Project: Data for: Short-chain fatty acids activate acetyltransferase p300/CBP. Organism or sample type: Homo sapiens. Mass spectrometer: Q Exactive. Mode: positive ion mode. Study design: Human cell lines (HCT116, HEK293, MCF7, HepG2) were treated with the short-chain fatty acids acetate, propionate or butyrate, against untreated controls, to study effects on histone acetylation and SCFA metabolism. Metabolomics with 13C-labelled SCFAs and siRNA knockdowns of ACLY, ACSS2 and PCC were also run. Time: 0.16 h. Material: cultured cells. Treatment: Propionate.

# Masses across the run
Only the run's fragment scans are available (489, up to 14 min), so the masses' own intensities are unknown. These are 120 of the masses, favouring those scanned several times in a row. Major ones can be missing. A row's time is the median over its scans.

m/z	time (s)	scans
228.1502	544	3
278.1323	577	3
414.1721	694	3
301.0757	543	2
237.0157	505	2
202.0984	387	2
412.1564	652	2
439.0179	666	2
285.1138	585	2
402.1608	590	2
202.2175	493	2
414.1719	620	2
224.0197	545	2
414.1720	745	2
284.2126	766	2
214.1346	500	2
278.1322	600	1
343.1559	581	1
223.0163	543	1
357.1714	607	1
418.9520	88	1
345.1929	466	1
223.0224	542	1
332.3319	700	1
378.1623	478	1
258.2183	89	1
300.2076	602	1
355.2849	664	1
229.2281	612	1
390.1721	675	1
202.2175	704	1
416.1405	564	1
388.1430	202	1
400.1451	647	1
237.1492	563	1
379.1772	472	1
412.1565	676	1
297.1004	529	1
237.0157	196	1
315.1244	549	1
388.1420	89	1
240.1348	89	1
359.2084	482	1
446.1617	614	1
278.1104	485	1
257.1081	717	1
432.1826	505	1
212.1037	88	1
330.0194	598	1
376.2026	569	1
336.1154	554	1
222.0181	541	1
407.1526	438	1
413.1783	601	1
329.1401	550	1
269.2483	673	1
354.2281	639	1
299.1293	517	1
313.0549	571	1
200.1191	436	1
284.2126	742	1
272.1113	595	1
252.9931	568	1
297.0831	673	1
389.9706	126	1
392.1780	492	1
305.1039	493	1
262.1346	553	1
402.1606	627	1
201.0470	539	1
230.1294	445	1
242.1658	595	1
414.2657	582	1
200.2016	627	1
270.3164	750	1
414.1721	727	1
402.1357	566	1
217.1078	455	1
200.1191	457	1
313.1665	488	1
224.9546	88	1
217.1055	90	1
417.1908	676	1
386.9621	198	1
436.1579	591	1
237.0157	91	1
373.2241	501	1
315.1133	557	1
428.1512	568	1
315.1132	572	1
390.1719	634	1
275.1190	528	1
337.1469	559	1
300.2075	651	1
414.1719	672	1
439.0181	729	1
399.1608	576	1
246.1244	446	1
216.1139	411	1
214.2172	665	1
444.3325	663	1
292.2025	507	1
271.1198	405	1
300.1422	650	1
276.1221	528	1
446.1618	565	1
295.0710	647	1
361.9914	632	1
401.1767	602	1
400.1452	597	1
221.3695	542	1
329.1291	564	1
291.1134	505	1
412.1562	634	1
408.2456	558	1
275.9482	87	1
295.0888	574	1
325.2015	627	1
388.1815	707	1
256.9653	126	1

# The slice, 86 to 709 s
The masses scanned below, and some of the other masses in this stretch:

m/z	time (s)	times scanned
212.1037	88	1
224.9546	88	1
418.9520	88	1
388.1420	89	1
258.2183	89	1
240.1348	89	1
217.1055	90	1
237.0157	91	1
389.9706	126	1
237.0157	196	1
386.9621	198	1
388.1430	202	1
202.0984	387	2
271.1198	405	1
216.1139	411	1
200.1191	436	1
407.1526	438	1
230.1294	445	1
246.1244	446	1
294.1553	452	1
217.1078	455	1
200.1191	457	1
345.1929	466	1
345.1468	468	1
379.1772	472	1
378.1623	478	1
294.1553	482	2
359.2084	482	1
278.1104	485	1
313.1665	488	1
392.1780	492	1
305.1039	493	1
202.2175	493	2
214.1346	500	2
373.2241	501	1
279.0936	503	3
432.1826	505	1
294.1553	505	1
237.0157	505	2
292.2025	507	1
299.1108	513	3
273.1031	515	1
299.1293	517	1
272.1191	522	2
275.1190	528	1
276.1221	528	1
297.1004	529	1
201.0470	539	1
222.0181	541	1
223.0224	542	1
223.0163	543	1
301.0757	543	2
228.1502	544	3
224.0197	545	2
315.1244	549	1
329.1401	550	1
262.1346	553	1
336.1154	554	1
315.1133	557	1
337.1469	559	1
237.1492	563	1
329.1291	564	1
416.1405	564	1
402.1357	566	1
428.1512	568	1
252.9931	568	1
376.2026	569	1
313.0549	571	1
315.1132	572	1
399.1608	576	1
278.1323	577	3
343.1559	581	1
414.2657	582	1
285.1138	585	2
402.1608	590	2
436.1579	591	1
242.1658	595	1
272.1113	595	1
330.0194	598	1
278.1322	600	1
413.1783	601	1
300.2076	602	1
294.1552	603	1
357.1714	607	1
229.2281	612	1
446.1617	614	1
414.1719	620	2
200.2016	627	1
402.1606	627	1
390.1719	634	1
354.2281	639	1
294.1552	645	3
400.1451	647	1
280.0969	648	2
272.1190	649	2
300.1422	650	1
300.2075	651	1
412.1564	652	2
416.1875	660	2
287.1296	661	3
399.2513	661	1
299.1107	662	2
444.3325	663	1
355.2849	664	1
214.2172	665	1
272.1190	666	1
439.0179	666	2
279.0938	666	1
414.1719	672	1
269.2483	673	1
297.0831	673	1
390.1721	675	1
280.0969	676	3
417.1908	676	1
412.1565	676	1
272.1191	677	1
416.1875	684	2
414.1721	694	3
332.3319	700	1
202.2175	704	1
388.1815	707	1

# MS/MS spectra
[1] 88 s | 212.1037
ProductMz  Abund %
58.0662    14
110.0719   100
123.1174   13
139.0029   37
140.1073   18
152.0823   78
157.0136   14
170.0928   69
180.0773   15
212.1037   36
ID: [M+H]+ of C9H13N3O3, probably methyl (2S)-2-acetamido-3-(1H-imidazol-5-yl)propanoate, COC(=O)C(Cc1cnc[nH]1)NC(C)=O. Class: Carboxylic acids and derivatives.
Assigned peaks:
- 58.0662 = C3H8N+
- 110.0719 = C5H8N3+ histidine immonium
- 140.1073 = C8H14NO+
- 152.0823 = C7H10N3O+ (piece *C(Cc1cnc[nH]1)NC(C)=O)
- 170.0928 = C7H12N3O2+
- 180.0773 = C8H10N3O2+
- 212.1037 = C9H14N3O3+ (precursor)
Ranked candidates for C9H13N3O3 [M+H]+:
- methyl (2S)-2-acetamido-3-(1H-imidazol-5-yl)propanoate, COC(=O)C(Cc1cnc[nH]1)NC(C)=O (74%)
- not listed (26%)

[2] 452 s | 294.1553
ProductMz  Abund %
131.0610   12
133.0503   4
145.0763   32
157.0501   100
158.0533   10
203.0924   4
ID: C12H20O7, seen as [M+NH4]+; assigned to Triethyl citrate, CCOC(=O)CC(O)(CC(=O)OCC)C(=O)OCC.
Assigned peaks:
- 133.0503 = C5H9O4+
- 157.0501 = C7H9O4+
- 203.0924 = C9H15O5+
Ranked candidates for C12H20O7 [M+NH4]+:
- Triethyl citrate, CCOC(=O)CC(O)(CC(=O)OCC)C(=O)OCC (92%)
- not listed (8%)

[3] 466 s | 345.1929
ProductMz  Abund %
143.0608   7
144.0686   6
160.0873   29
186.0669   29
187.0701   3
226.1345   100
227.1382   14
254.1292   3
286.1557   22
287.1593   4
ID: Ion formula probably C18H25N4O3+.
Assigned peaks:
- 143.0608 = C9H7N2+
- 160.0873 = C9H10N3+
- 186.0669 = C10H8N3O+
- 226.1345 = C14H16N3+
- 286.1557 = C16H20N3O2+

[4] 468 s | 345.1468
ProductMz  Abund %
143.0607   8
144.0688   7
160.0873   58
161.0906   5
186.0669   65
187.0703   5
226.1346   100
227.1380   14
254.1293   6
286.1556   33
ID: C19H17N6O+; most likely C19H16N6O as [M+H]+. No structure assigned.

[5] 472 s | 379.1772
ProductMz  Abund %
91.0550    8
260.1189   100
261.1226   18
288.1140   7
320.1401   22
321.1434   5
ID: By mass alone: 91.0550 C7H7+.

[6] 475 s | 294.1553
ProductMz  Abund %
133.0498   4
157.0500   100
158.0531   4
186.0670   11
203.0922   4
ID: [M+NH4]+ of C12H20O7, probably Triethyl citrate, CCOC(=O)CC(O)(CC(=O)OCC)C(=O)OCC. Class: Carboxylic acids and derivatives.
Assigned peaks:
- 157.0500 = C7H9O4+
Ranked candidates for C12H20O7 [M+NH4]+:
- Triethyl citrate, CCOC(=O)CC(O)(CC(=O)OCC)C(=O)OCC (78%)
- not listed (22%)

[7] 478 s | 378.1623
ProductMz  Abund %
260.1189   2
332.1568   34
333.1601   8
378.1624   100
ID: Ion formula probably C22H21FN3O2+.
Assigned peaks:
- 260.1189 = C17H14N3+
- 332.1568 = C21H19FN3+
- 378.1624 = C22H21FN3O2+ (precursor)

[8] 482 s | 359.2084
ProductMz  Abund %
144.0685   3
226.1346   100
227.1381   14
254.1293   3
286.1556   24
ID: Formula candidates: C19H27N4O3+ 0.09.

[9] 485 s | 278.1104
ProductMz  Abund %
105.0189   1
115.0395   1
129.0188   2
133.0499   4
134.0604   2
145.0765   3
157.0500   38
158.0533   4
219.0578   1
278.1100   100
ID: By mass alone: 157.0500 C7H9O4+, 133.0499 C5H9O4+, 129.0188 C5H5O4+.

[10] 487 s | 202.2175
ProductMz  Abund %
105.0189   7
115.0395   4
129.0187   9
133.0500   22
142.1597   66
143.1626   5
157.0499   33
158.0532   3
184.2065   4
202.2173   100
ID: C12H28NO+; most likely C12H27NO as [M+H]+. No structure assigned.

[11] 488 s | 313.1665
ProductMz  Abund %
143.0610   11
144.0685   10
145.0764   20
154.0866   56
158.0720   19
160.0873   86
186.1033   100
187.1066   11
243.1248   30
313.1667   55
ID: By mass alone: 160.0873 C9H10N3+, 158.0720 C9H8N3+, 154.0866 C8H12NO2+, 145.0764 C9H9N2+, 143.0610 C9H7N2+. Formula candidates: C17H21N4O2+ 0.41.

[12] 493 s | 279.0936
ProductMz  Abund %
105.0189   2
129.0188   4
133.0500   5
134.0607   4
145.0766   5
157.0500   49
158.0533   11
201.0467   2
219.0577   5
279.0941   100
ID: Ion formula probably C18H16OP+.

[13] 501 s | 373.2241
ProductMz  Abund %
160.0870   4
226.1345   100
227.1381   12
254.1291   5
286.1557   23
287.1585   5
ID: Formula candidates: C20H29N4O3+ 0.08.

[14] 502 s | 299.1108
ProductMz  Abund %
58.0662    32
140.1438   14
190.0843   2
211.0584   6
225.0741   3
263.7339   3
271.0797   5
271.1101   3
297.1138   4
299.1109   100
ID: Composition C12H20NaO7+; not identified further. A better scan would help confirm this.

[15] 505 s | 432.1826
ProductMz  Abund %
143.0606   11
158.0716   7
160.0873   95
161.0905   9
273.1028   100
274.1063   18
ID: By mass alone: 160.0873 C9H10N3+, 158.0716 C9H8N3+, 143.0606 C9H7N2+. Formula candidates: C19H26N7O3S+ 0.14.

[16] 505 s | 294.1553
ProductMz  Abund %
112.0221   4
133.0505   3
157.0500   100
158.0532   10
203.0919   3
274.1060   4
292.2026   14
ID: [M+NH4]+ of C12H20O7, probably Triethyl citrate, CCOC(=O)CC(O)(CC(=O)OCC)C(=O)OCC. Class: Carboxylic acids and derivatives.
Assigned peaks:
- 157.0500 = C7H9O4+
Ranked candidates for C12H20O7 [M+NH4]+:
- Triethyl citrate, CCOC(=O)CC(O)(CC(=O)OCC)C(=O)OCC (83%)
- not listed (17%)

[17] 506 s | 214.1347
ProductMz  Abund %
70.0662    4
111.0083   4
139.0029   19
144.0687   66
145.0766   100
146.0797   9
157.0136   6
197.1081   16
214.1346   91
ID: C13H16N3+; most likely C13H15N3 as [M+H]+. No structure assigned.
Assigned peaks:
- 70.0662 = C4H8N+
- 144.0687 = C9H8N2+•
- 145.0766 = C9H9N2+
- 197.1081 = C13H13N2+
- 214.1346 = C13H16N3+ (precursor)

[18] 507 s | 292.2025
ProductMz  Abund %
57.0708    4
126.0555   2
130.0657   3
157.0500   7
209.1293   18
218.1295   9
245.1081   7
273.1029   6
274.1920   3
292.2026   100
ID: C16H26N3O2+; most likely C16H25N3O2 as [M+H]+. No structure assigned.
Assigned peaks:
- 57.0708 = C4H9+
- 126.0555 = C6H8NO2+
- 130.0657 = C9H8N+
- 209.1293 = C11H17N2O2+
- 218.1295 = C12H16N3O+
- 274.1920 = C16H24N3O+
- 292.2026 = C16H26N3O2+ (precursor)
Ranked candidates for C16H25N3O2 [M+H]+:
- Cc1cnc(NC(=O)C(C)(C)C)cc1NC(=O)C(C)(C)C (in silico) (15%)
- Cc1cc(NC(=O)C(C)(C)C)ncc1NC(=O)C(C)(C)C (8%)
- not listed (77%)

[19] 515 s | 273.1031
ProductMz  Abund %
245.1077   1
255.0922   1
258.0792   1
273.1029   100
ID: C18H13N2O+; most likely C18H12N2O as [M+H]+. No structure assigned.
Assigned peaks:
- 245.1077 = C17H13N2+
- 255.0922 = C18H11N2+
- 258.0792 = C17H10N2O+•
- 273.1029 = C18H13N2O+ (precursor)
Ranked candidates for C18H12N2O [M+H]+:
- 5,7-dihydroindolo[2,3-b]carbazol-6-ol, Oc1c2[nH]c3ccccc3c2cc2c1[nH]c1ccccc12 (24%)
- 11,12-dihydroindolo[2,3-a]carbazol-5-ol, Oc1cc2c3ccccc3[nH]c2c2[nH]c3ccccc3c12 (22%)
- O=C1C2=C3Nc4ccccc4C3C=CN2c2ccccc21 (14%)
- 3-(quinolin-8-ylmethylidene)-1H-indol-2-one, O=C1Nc2ccccc2C1=Cc1cccc2cccnc12 (5%)
- not listed (35%)

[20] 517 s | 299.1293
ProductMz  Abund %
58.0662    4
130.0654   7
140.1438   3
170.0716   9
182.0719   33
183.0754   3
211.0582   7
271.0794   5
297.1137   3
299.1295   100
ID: Ion formula probably C19H15N4+.
Assigned peaks:
- 130.0654 = C9H8N+
- 170.0716 = C10H8N3+
- 182.0719 = C11H8N3+
- 299.1295 = C19H15N4+ (precursor)

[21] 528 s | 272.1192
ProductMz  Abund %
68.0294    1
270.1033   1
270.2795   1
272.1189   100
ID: Ion formula probably C18H14N3+. A better scan would help confirm this.

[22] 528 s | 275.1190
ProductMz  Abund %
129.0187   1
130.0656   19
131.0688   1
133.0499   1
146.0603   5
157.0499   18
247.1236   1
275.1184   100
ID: By mass alone: 130.0656 C9H8N+. Often a marker: 130.0656 (indole methylene); isomers are possible.

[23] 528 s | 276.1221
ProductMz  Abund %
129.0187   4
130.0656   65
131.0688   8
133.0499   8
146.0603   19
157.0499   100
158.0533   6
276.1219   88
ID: Ion formula probably C13H19NNaO4+.
Assigned peaks:
- 129.0187 = C5H5O4+
- 130.0656 = C9H8N+
- 133.0499 = C5H9O4+
- 146.0603 = C9H8NO+
- 157.0499 = C7H9O4+
- 276.1219 = C13H19NNaO4+ (precursor)

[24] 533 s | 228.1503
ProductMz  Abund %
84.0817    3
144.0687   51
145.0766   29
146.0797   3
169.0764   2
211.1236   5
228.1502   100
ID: C14H18N3+; most likely C14H17N3 as [M+H]+. No structure assigned. Class: Quinolines and derivatives.
Assigned peaks:
- 84.0817 = C5H10N+
- 144.0687 = C9H8N2+•
- 145.0766 = C9H9N2+
- 169.0764 = C11H9N2+
- 211.1236 = C14H15N2+
- 228.1502 = C14H18N3+ (precursor)

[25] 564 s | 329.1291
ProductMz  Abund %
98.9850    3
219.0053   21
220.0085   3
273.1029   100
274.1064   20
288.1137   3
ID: Formula candidates: C21H17N2O2+ 0.10.

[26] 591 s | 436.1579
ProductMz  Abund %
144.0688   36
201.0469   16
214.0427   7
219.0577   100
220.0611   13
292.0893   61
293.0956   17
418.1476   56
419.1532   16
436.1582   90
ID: C27H23N3OP+; most likely C27H22N3OP as [M+H]+. No structure assigned.
Assigned peaks:
- 201.0469 = C12H10OP+
- 214.0427 = C12H9NOP+
- 292.0893 = C18H15NOP+
- 436.1582 = C27H23N3OP+ (precursor)
Ranked candidates for C27H22N3OP [M+H]+:
- O=P(c1ccccc1)(c1ccccc1)c1ccccc1NNc1ccc2ccccc2n1 (in silico) (9%)
- O=P(c1ccccc1)(c1ccccc1)N(Nc1ccc2ccccc2n1)c1ccccc1 (in silico) (3%)
- not listed (88%)

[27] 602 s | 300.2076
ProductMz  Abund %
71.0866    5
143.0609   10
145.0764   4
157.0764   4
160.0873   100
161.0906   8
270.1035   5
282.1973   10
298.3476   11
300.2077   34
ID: Precursor loses H2O to 282.1973. Formula candidates: C18H26N3O+ 0.87. If right, neutral C18H25N3O, [M+H]+. If C18H26N3O+: fragments: 282.1973 C18H24N3+, 160.0873 C9H10N3+, 145.0764 C9H9N2+, 143.0609 C9H7N2+, 71.0866 C5H11+.

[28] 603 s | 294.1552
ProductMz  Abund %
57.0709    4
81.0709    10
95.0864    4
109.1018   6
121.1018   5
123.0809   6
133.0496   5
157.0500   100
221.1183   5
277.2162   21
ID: C12H20O7, seen as [M+NH4]+; assigned to Triethyl citrate, CCOC(=O)CC(O)(CC(=O)OCC)C(=O)OCC.
Assigned peaks:
- 81.0709 = C6H9+
- 95.0864 = C7H11+
- 109.1018 = C8H13+
- 121.1018 = C9H13+
- 123.0809 = C8H11O+
- 133.0496 = C5H9O4+
- 157.0500 = C7H9O4+
Ranked candidates for C12H20O7 [M+NH4]+:
- Triethyl citrate, CCOC(=O)CC(O)(CC(=O)OCC)C(=O)OCC (90%)
- not listed (10%)

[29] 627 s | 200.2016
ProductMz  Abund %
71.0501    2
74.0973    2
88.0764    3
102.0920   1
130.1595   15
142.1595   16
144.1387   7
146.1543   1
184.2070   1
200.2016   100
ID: C12H26NO+; most likely C12H25NO as [M+H]+. No structure assigned.
Assigned peaks:
- 71.0501 = C4H7O+
- 74.0973 = C4H12N+
- 88.0764 = C4H10NO+
- 102.0920 = C5H12NO+
- 130.1595 = C8H20N+
- 142.1595 = C9H20N+
- 144.1387 = C8H18NO+
- 146.1543 = C8H20NO+
- 200.2016 = C12H26NO+ (precursor)
Ranked candidates for C12H25NO [M+H]+:
- N,N-dibutylbutanamide, CCCCN(CCCC)C(=O)CCC (17%)
- 4-(dibutylamino)butanal, CCCCN(CCCC)CCCC=O (7%)
- not listed (76%)

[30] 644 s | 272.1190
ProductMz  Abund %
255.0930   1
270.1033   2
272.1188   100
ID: C18H14N3+; most likely C18H13N3 as [M+H]+. No structure assigned.

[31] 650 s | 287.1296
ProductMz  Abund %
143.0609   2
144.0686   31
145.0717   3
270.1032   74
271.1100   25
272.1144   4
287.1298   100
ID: Ion formula probably C18H15N4+.
Assigned peaks:
- 144.0686 = C9H8N2+•
- 270.1032 = C18H12N3+
- 287.1298 = C18H15N4+ (precursor)
Ranked candidates for C18H14N4 [M+H]+:
- Nc1ccc(-c2ccc(N)c3cccnc23)c2ncccc12 (in silico) (11%)
- not listed (89%)

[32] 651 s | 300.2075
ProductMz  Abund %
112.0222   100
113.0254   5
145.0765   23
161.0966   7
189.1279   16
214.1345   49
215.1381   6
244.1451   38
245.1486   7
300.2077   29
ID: Precursor loses C4H8 to 244.1451. By mass alone: 145.0765 C9H9N2+.

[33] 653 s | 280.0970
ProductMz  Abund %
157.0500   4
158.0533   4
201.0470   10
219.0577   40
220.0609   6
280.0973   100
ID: Ion formula probably C18H16OP+. What was isolated is the M+1 isotope of that ion.

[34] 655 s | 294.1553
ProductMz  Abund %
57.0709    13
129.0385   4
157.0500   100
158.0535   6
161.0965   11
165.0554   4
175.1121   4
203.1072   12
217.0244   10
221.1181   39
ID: [M+NH4]+ of C12H20O7, probably Triethyl citrate, CCOC(=O)CC(O)(CC(=O)OCC)C(=O)OCC. Class: Carboxylic acids and derivatives. A better scan would help confirm this.
Assigned peaks:
- 57.0709 = C4H9+
- 157.0500 = C7H9O4+
- 161.0965 = C11H13O+
- 165.0554 = C9H9O3+
Ranked candidates for C12H20O7 [M+NH4]+:
- Triethyl citrate, CCOC(=O)CC(O)(CC(=O)OCC)C(=O)OCC (89%)
- not listed (11%)

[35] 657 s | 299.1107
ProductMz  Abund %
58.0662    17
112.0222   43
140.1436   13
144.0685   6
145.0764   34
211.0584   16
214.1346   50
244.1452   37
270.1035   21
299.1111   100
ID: Composition C12H20NaO7+; not identified further. Much of the strong signal is not assigned to this ion.

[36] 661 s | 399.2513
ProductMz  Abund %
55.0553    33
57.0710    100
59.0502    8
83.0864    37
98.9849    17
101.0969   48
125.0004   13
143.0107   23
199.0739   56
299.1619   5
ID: Level 2: Tri(butoxyethyl)phosphate | C18H39O7P | [M+H]+ | CCCCOCCOP(=O)(OCCOCCCC)OCCOCCCC. Class: Organic phosphoric acids and derivatives.
Assigned peaks:
- 55.0553 = C4H7+
- 57.0710 = C4H9+
- 59.0502 = C3H7O+
- 83.0864 = C6H11+
- 98.9849 = H4O4P+
- 101.0969 = C6H13O+
- 125.0004 = C2H6O4P+
- 143.0107 = C2H8O5P+
- 199.0739 = C6H16O5P+

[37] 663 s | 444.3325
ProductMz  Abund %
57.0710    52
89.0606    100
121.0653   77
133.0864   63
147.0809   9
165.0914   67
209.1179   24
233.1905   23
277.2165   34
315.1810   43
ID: [M+NH4]+ of C24H42O6, probably CC(C)(C)CC(C)(C)c1ccc(OCCOCCOCCOCCOCCO)cc1. Class: Benzene and substituted derivatives.
Assigned peaks:
- 57.0710 = C4H9+ (piece *C(C)(C)C)
- 121.0653 = C8H9O+
- 147.0809 = C10H11O+
- 165.0914 = C10H13O2+
- 209.1179 = C12H17O3+
- 233.1905 = C16H25O+ (piece *CCOc1ccc(C(C)(C)CC(C)(C)C)cc1)
- 315.1810 = C16H27O6+ (piece *c1ccc(OCCOCCOCCOCCOCCO)cc1)
Ranked candidates for C24H42O6 [M+NH4]+:
- CC(C)(C)CC(C)(C)c1ccc(OCCOCCOCCOCCOCCO)cc1 (75%)
- not listed (25%)

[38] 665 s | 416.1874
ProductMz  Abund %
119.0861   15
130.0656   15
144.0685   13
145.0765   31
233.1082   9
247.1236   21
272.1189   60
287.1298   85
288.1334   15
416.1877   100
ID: By mass alone: 145.0765 C9H9N2+, 130.0656 C9H8N+, 119.0861 C9H11+. Often a marker: 130.0656 (indole methylene); isomers are possible.

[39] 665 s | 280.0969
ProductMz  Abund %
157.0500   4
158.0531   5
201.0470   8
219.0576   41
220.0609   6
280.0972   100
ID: Ion formula probably C18H16OP+. What was isolated is the M+1 isotope of that ion.

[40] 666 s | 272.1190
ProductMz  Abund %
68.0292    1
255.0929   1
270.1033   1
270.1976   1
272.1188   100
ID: C18H14N3+; most likely C18H13N3 as [M+H]+. No structure assigned.

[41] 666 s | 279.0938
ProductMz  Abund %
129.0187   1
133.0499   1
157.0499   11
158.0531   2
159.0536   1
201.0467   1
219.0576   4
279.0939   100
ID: Ion formula probably C18H16OP+.

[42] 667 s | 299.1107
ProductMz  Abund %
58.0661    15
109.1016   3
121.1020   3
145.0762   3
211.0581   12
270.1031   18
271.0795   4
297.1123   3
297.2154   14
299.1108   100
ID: Composition C12H20NaO7+; not identified further.

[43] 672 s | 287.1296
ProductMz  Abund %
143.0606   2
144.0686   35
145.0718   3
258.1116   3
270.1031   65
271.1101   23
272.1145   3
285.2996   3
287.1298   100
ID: Ion formula probably C18H15N4+.
Assigned peaks:
- 144.0686 = C9H8N2+•
- 270.1031 = C18H12N3+
- 287.1298 = C18H15N4+ (precursor)

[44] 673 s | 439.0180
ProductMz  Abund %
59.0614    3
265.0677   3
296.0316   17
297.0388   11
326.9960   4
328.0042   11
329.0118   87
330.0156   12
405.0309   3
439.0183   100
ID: Formula candidates: C19H11N4O5S2+ 0.12.

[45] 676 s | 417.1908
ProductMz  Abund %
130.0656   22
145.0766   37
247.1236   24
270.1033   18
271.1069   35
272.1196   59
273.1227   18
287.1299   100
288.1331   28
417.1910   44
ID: By mass alone: 145.0766 C9H9N2+, 130.0656 C9H8N+. Often a marker: 130.0656 (indole methylene); isomers are possible.

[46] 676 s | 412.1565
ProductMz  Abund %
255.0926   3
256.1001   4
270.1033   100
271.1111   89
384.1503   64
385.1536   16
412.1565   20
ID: Formula candidates: C20H28Cl2N3O2+ 0.25.

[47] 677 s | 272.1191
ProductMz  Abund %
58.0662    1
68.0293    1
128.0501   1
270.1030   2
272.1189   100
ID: Ion formula probably C18H14N3+.

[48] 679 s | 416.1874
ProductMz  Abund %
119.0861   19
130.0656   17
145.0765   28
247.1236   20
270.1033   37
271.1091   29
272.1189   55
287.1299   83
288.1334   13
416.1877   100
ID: By mass alone: 145.0765 C9H9N2+, 130.0656 C9H8N+, 119.0861 C9H11+. Often a marker: 130.0656 (indole methylene); isomers are possible.

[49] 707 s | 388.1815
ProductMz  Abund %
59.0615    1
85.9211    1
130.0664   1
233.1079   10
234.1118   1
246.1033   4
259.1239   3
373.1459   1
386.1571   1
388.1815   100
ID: Not annotated.

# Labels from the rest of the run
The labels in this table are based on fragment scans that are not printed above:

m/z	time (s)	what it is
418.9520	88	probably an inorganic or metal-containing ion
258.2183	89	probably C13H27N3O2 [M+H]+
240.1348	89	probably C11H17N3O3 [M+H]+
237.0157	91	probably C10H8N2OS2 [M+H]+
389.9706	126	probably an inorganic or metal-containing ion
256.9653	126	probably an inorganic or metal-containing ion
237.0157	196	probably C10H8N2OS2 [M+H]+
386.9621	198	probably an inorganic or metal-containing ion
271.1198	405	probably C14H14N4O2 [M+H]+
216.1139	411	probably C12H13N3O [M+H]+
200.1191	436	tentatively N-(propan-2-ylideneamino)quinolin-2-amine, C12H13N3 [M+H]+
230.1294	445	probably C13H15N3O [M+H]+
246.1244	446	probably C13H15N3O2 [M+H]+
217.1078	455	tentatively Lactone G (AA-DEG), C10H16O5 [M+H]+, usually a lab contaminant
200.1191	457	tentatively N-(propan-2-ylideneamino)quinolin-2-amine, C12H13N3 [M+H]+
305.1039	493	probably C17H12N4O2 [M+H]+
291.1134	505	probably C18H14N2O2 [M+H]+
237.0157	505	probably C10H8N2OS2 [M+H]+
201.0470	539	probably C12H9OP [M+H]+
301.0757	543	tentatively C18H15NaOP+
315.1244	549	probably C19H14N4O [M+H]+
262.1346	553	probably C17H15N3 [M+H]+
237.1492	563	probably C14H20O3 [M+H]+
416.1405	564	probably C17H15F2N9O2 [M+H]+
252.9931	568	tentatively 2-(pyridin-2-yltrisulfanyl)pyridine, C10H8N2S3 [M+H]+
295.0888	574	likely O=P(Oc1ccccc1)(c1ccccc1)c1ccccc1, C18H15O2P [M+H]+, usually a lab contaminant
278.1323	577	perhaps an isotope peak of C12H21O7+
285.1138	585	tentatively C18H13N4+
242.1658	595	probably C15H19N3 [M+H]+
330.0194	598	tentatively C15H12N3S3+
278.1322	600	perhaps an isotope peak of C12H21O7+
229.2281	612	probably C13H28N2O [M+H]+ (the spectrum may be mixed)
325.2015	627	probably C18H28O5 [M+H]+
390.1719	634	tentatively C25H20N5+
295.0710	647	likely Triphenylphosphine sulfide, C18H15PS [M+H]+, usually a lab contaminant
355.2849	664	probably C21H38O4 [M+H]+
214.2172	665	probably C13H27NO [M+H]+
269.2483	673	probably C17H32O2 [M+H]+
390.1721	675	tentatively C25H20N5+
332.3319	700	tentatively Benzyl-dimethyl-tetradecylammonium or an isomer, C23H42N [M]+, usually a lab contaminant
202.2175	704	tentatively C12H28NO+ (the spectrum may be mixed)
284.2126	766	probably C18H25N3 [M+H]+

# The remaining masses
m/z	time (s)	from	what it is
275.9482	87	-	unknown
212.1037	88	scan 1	likely methyl (2S)-2-acetamido-3-(1H-imidazol-5-yl)propanoate, C9H13N3O3 [M+H]+
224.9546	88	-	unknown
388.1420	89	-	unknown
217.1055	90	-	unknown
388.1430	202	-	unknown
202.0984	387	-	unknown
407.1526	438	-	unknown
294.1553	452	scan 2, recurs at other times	Triethyl citrate, C12H20O7 [M+NH4]+, usually a lab contaminant (perhaps background, or a peak's tail)
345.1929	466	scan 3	tentatively C18H25N4O3+
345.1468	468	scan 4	probably C19H16N6O [M+H]+
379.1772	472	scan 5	unknown
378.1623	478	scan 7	tentatively C22H21FN3O2+
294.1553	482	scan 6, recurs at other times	likely Triethyl citrate, C12H20O7 [M+NH4]+, usually a lab contaminant (perhaps background, or a peak's tail)
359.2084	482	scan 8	unknown
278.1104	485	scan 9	unknown
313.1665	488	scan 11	unknown
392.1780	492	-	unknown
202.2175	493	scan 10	probably C12H27NO [M+H]+
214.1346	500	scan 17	probably C13H15N3 [M+H]+
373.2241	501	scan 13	unknown
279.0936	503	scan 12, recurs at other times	tentatively C18H16OP+ (perhaps background, or a peak's tail)
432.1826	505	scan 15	unknown
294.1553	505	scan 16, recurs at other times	likely Triethyl citrate, C12H20O7 [M+NH4]+, usually a lab contaminant (perhaps background, or a peak's tail)
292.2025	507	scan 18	probably C16H25N3O2 [M+H]+
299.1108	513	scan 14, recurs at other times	probably C12H20NaO7+ (perhaps background, or a peak's tail)
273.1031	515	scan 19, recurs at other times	probably C18H12N2O [M+H]+ (perhaps background, or a peak's tail)
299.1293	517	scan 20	tentatively C19H15N4+
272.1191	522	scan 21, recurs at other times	tentatively C18H14N3+ (perhaps background, or a peak's tail)
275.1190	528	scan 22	unknown
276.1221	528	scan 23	tentatively C13H19NNaO4+
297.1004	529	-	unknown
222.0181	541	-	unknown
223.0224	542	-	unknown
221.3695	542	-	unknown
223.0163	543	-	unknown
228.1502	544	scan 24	probably C14H17N3 [M+H]+
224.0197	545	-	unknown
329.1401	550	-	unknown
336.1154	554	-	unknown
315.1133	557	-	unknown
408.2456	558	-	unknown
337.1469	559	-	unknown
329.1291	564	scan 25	unknown
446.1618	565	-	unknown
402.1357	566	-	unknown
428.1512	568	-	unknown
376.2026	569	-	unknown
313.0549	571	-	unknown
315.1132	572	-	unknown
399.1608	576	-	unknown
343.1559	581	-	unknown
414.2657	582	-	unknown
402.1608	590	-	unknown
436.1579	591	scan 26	probably C27H22N3OP [M+H]+
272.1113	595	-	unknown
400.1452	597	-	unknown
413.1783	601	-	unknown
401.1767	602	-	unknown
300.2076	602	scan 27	unknown
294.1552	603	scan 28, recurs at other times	Triethyl citrate, C12H20O7 [M+NH4]+, usually a lab contaminant (perhaps background, or a peak's tail)
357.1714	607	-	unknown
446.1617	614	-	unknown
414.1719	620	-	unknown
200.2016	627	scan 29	probably C12H25NO [M+H]+
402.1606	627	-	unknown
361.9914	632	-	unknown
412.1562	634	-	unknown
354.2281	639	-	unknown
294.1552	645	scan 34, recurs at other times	likely Triethyl citrate, C12H20O7 [M+NH4]+, usually a lab contaminant (perhaps background, or a peak's tail)
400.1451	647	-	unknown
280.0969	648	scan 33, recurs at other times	perhaps an isotope peak of C18H16OP+ (perhaps background, or a peak's tail)
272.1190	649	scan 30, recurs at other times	probably C18H13N3 [M+H]+ (perhaps background, or a peak's tail)
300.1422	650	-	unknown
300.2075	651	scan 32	unknown
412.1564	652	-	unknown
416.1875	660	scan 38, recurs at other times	unknown (perhaps background, or a peak's tail)
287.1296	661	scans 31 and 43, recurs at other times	tentatively C18H15N4+ (perhaps background, or a peak's tail)
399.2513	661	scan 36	putatively Tri(butoxyethyl)phosphate, C18H39O7P [M+H]+, usually a lab contaminant
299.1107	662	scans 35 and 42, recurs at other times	probably C12H20NaO7+ (the spectrum may be mixed) (perhaps background, or a peak's tail)
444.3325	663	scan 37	likely CC(C)(C)CC(C)(C)c1ccc(OCCOCCOCCOCCOCCO)cc1, C24H42O6 [M+NH4]+, usually a lab contaminant
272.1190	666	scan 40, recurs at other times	probably C18H13N3 [M+H]+ (perhaps background, or a peak's tail)
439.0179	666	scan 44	unknown
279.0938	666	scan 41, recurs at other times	tentatively C18H16OP+ (perhaps background, or a peak's tail)
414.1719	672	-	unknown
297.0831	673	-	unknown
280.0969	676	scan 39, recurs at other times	perhaps an isotope peak of C18H16OP+ (perhaps background, or a peak's tail)
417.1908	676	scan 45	unknown
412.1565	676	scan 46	unknown
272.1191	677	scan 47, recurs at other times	tentatively C18H14N3+ (perhaps background, or a peak's tail)
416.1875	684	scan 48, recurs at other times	unknown (perhaps background, or a peak's tail)
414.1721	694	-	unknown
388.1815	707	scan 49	unknown
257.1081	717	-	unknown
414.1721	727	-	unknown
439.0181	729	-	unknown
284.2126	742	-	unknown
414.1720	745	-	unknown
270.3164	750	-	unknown